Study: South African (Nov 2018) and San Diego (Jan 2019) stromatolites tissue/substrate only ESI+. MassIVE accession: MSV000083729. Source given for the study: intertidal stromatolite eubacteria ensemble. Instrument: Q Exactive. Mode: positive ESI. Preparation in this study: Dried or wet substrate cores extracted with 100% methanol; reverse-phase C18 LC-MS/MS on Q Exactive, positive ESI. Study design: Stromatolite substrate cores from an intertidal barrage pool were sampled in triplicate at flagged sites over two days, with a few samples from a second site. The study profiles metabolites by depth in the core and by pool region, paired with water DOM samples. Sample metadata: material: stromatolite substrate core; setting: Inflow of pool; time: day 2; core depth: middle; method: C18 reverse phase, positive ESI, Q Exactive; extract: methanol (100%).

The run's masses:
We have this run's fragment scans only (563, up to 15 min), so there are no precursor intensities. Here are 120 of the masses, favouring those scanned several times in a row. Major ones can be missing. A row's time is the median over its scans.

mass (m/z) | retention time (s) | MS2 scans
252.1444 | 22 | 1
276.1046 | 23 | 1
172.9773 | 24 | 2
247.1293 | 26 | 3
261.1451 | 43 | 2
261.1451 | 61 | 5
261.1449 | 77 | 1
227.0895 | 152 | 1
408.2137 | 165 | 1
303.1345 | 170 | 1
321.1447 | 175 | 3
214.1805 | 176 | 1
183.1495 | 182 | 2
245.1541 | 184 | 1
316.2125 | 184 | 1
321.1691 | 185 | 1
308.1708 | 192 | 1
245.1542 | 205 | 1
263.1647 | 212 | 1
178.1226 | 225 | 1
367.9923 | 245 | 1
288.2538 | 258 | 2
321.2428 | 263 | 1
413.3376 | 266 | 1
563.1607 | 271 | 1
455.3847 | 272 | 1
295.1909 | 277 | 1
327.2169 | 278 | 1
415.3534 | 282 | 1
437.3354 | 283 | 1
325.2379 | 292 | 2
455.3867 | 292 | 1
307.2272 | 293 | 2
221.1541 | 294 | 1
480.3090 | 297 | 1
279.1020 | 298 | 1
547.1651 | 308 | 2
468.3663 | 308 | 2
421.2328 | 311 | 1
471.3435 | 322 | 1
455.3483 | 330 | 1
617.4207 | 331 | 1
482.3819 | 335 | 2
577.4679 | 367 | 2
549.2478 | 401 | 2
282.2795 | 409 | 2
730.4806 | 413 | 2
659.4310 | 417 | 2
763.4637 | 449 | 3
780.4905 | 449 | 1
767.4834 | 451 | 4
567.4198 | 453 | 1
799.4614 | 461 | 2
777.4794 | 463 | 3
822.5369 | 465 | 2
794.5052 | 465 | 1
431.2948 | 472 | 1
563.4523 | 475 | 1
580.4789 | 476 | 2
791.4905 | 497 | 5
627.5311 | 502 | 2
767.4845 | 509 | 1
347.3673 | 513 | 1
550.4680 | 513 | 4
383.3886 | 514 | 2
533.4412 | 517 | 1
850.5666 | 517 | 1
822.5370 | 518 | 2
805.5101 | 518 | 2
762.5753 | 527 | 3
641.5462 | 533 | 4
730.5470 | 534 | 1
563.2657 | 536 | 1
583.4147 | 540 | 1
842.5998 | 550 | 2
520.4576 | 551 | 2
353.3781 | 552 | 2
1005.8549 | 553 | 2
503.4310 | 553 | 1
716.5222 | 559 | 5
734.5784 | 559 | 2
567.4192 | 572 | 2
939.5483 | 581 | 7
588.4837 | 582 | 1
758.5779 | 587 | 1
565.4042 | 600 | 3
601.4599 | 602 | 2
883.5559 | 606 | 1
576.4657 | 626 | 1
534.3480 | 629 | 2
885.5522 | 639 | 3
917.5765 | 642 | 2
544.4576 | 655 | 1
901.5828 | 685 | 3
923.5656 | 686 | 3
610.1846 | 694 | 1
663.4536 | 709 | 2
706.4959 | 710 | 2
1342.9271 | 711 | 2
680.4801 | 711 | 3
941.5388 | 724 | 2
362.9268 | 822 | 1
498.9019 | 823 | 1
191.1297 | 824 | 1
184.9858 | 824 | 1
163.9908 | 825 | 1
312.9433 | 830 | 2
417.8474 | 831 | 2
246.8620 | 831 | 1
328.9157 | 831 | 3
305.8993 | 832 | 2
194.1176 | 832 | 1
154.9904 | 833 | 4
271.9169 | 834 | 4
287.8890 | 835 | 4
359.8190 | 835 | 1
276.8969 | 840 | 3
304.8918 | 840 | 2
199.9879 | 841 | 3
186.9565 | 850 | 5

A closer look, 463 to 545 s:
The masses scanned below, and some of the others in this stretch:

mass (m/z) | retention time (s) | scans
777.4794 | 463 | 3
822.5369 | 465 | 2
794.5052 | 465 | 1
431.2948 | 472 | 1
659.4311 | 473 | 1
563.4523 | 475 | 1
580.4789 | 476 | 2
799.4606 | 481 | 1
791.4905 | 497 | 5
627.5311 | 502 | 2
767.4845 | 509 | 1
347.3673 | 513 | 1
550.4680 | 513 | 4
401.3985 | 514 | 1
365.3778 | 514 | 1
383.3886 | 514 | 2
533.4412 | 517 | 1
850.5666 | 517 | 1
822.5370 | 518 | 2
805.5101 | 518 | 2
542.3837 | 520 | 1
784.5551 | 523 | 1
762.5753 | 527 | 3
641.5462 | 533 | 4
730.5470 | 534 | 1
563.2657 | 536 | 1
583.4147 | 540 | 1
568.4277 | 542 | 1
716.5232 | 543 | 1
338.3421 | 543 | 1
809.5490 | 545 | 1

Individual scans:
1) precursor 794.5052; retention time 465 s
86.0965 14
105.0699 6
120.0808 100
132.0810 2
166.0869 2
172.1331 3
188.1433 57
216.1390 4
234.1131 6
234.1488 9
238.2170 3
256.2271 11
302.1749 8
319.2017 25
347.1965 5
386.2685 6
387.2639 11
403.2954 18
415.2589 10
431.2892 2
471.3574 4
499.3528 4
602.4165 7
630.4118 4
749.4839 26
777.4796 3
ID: Losses from the precursor: CH3NO to 749.4839. Ion C44H68N5O8+, likely [M+NH4]+ of C44H64N4O8; structure open.

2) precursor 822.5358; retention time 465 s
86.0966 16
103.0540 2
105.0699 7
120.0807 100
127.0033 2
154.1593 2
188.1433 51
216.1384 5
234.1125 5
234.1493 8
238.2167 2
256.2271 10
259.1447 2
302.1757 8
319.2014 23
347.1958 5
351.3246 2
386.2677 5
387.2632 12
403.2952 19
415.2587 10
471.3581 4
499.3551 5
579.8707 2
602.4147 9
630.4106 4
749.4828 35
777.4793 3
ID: By mass alone: 120.0807 C8H10N+, 105.0699 C8H9+, 86.0966 C5H12N+.

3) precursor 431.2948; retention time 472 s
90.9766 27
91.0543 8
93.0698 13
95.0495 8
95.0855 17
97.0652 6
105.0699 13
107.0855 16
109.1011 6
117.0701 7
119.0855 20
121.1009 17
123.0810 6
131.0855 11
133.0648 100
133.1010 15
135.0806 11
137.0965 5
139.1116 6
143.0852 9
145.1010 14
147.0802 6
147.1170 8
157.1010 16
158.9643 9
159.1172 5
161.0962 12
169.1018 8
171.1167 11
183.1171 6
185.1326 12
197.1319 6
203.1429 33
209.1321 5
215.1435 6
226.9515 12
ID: Ion C30H39O2+, likely [M+H]+ of C30H38O2; structure open.
Ranked candidates for C30H38O2 [M+H]+:
- CC(C=O)=CC=CC(C)=CC=CC=C(C)C=CC=C(C)C=CC1=C(C)C(=O)CCC1(C)C (in silico): 14%
- other: 86%

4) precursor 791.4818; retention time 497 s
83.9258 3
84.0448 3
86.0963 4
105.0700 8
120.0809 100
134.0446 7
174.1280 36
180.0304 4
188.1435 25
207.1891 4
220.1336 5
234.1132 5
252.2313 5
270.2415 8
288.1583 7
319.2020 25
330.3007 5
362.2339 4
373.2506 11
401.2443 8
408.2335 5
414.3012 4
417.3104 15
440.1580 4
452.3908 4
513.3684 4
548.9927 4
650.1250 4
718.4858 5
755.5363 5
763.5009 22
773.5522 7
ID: By mass alone: 174.1280 C12H16N+, 120.0809 C8H10N+, 105.0700 C8H9+.

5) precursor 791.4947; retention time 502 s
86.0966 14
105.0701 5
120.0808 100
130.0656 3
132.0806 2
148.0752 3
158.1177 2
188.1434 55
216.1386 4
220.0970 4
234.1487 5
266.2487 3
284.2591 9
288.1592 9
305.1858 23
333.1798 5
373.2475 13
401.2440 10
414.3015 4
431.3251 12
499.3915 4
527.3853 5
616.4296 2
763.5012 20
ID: Losses from the precursor: CO to 763.5012. Fragment formulas: 305.1858 C17H25N2O3+, 188.1434 C13H18N+, 120.0808 C8H10N+. Ion formula probably C45H67N4O8+.

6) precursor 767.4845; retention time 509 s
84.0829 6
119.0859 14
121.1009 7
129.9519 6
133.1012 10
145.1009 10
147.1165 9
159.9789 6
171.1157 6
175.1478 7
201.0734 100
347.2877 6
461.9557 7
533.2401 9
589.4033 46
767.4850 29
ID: Ion C47H68NaO7+, likely [M+Na]+ of C47H68O7; structure open. Likely class: Prenol lipids.

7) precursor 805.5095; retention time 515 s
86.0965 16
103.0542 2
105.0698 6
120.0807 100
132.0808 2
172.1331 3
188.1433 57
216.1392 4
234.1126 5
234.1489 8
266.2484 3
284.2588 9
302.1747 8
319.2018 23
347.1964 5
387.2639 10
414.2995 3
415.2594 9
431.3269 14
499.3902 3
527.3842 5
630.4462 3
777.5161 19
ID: Losses from the precursor: CO to 777.5161. Peaks explained: 777.5161 C45H69N4O7+, 319.2018 C18H27N2O3+, 188.1433 C13H18N+, 120.0807 C8H10N+. Ion formula probably C46H69N4O8+.

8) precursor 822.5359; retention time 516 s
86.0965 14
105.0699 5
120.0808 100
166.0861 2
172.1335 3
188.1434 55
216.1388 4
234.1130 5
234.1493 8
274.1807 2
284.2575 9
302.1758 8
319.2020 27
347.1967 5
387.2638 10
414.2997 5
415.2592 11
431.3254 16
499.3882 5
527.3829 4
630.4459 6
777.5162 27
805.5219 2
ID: Losses from the precursor: CH3NO to 777.5162. By mass alone: 120.0808 C8H10N+, 86.0965 C5H12N+.

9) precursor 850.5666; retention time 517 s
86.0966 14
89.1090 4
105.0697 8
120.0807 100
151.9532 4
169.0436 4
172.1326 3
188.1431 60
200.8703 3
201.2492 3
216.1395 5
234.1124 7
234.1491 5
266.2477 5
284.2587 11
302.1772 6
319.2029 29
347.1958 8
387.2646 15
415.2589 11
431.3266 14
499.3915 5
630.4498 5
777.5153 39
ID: By mass alone: 120.0807 C8H10N+, 105.0697 C8H9+, 86.0966 C5H12N+.

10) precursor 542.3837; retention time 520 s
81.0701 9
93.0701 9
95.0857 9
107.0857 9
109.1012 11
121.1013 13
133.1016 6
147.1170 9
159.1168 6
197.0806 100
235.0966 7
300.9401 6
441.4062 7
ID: Assigned product ions: 197.0806 C10H13O4+, 121.1013 C9H13+. Ion C33H52NO5+, likely [M+NH4]+ of C33H48O5; structure open.

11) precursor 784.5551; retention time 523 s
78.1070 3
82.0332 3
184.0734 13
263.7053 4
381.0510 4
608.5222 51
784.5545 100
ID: Losses from the precursor: C6H8O6 to 608.5222. Ion formula probably C41H79NNaO11+. This ion alone may not settle the call.

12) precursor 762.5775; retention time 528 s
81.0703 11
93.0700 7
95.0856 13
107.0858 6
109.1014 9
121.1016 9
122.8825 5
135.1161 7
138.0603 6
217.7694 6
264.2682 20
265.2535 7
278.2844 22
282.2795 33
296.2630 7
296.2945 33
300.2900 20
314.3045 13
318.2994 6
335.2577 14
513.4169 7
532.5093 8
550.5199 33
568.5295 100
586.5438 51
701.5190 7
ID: Losses from the precursor: C6H8O6 to 586.5438. Ion formula probably C41H80NO11+.

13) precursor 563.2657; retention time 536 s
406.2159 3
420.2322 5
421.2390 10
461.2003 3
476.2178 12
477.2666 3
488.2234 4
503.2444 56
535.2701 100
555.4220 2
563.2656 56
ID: Losses from the precursor: CO to 535.2701, C2H4O2 to 503.2444. Ion formula probably C34H35N4O4+. Likely class: Tetrapyrroles and derivatives.
Ranked candidates for C34H34N4O4 [M+H]+:
- C=CC1=C(C)c2cc3[nH]c(cc4nc(cc5[nH]c(cc1n2)c(C)c5CCC(=O)O)C(CCOC=O)=C4C)c(C)c3C=C: 20%
- other: 80%

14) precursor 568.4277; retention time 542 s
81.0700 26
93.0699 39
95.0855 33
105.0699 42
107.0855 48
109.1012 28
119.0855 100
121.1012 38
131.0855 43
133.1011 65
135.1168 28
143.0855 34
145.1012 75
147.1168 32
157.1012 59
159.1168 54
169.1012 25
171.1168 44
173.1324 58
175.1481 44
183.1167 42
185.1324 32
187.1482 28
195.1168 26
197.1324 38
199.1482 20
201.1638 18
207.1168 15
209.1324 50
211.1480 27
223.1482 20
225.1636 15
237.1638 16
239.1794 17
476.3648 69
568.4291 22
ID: By mass alone: 173.1324 C13H17+, 157.1012 C12H13+, 145.1012 C11H13+, 133.1011 C10H13+, 119.0855 C9H11+. Ranked ion formulas (unconfirmed): C36H59NO2P+ 0.13.

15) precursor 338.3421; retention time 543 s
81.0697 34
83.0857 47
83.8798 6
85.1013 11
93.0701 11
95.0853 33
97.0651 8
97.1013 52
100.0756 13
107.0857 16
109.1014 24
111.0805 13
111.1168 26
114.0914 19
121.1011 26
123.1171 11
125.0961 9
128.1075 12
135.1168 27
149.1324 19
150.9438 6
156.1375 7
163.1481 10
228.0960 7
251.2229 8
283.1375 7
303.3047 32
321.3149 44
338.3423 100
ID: Losses from the precursor: NH3 to 321.3149, H2O + NH3 to 303.3047. Fragments: 321.3149 C22H41O+, 97.1013 C7H13+, 83.0857 C6H11+, 81.0697 C6H9+. Ion C22H44NO+, likely [M+H]+ of C22H43NO; structure open.

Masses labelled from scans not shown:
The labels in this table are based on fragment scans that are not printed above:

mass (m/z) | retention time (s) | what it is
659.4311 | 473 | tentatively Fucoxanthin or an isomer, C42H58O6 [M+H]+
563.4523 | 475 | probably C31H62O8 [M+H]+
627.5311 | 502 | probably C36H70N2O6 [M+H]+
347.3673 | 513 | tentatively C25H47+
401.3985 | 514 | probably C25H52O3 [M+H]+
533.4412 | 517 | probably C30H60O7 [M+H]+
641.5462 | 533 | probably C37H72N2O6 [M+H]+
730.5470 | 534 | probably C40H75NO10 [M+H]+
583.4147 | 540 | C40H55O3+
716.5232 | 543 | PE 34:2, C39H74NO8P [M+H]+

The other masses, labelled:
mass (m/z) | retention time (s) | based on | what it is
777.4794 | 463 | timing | probably [M+H]+ of the molecule that gives 794.5052 (C44H64N4O8)
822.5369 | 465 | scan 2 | unknown
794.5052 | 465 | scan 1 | probably C44H64N4O8 [M+NH4]+
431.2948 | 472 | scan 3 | probably C30H38O2 [M+H]+
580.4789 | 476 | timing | probably [M+NH4]+ of the molecule that gives 563.4523 (C31H62O8)
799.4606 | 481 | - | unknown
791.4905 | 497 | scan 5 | tentatively C45H67N4O8+
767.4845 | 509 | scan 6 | probably C47H68O7 [M+Na]+
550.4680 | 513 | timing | probably [M+NH4]+ of the molecule that gives 533.4412 (C30H60O7)
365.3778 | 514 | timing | probably [M+H-2H2O]+ of the molecule that gives 401.3985 (C25H52O3)
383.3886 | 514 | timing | probably [M+H-H2O]+ of the molecule that gives 401.3985 (C25H52O3)
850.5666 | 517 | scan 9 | unknown
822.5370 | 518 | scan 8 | unknown
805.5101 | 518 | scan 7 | tentatively C46H69N4O8+
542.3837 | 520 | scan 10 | probably C33H48O5 [M+NH4]+
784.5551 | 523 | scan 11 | tentatively C41H79NNaO11+
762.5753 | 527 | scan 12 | tentatively C41H80NO11+
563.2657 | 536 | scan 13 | tentatively C34H35N4O4+
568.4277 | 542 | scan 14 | unknown
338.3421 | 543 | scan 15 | probably C22H43NO [M+H]+
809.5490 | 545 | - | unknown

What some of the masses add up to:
- At 465 s, 2 masses probably come from one molecule, C44H64N4O8: 794.5052 [M+NH4]+ and 777.4794 [M+H]+.
- At 475 s, 2 masses probably come from one molecule, C31H62O8: 563.4523 [M+H]+ and 580.4789 [M+NH4]+.
- At 514 s, 3 masses probably come from one molecule, C25H52O3: 401.3985 [M+H]+, 383.3886 [M+H-H2O]+ and 365.3778 [M+H-2H2O]+.
- At 517 s, 2 masses probably come from one molecule, C30H60O7: 533.4412 [M+H]+ and 550.4680 [M+NH4]+.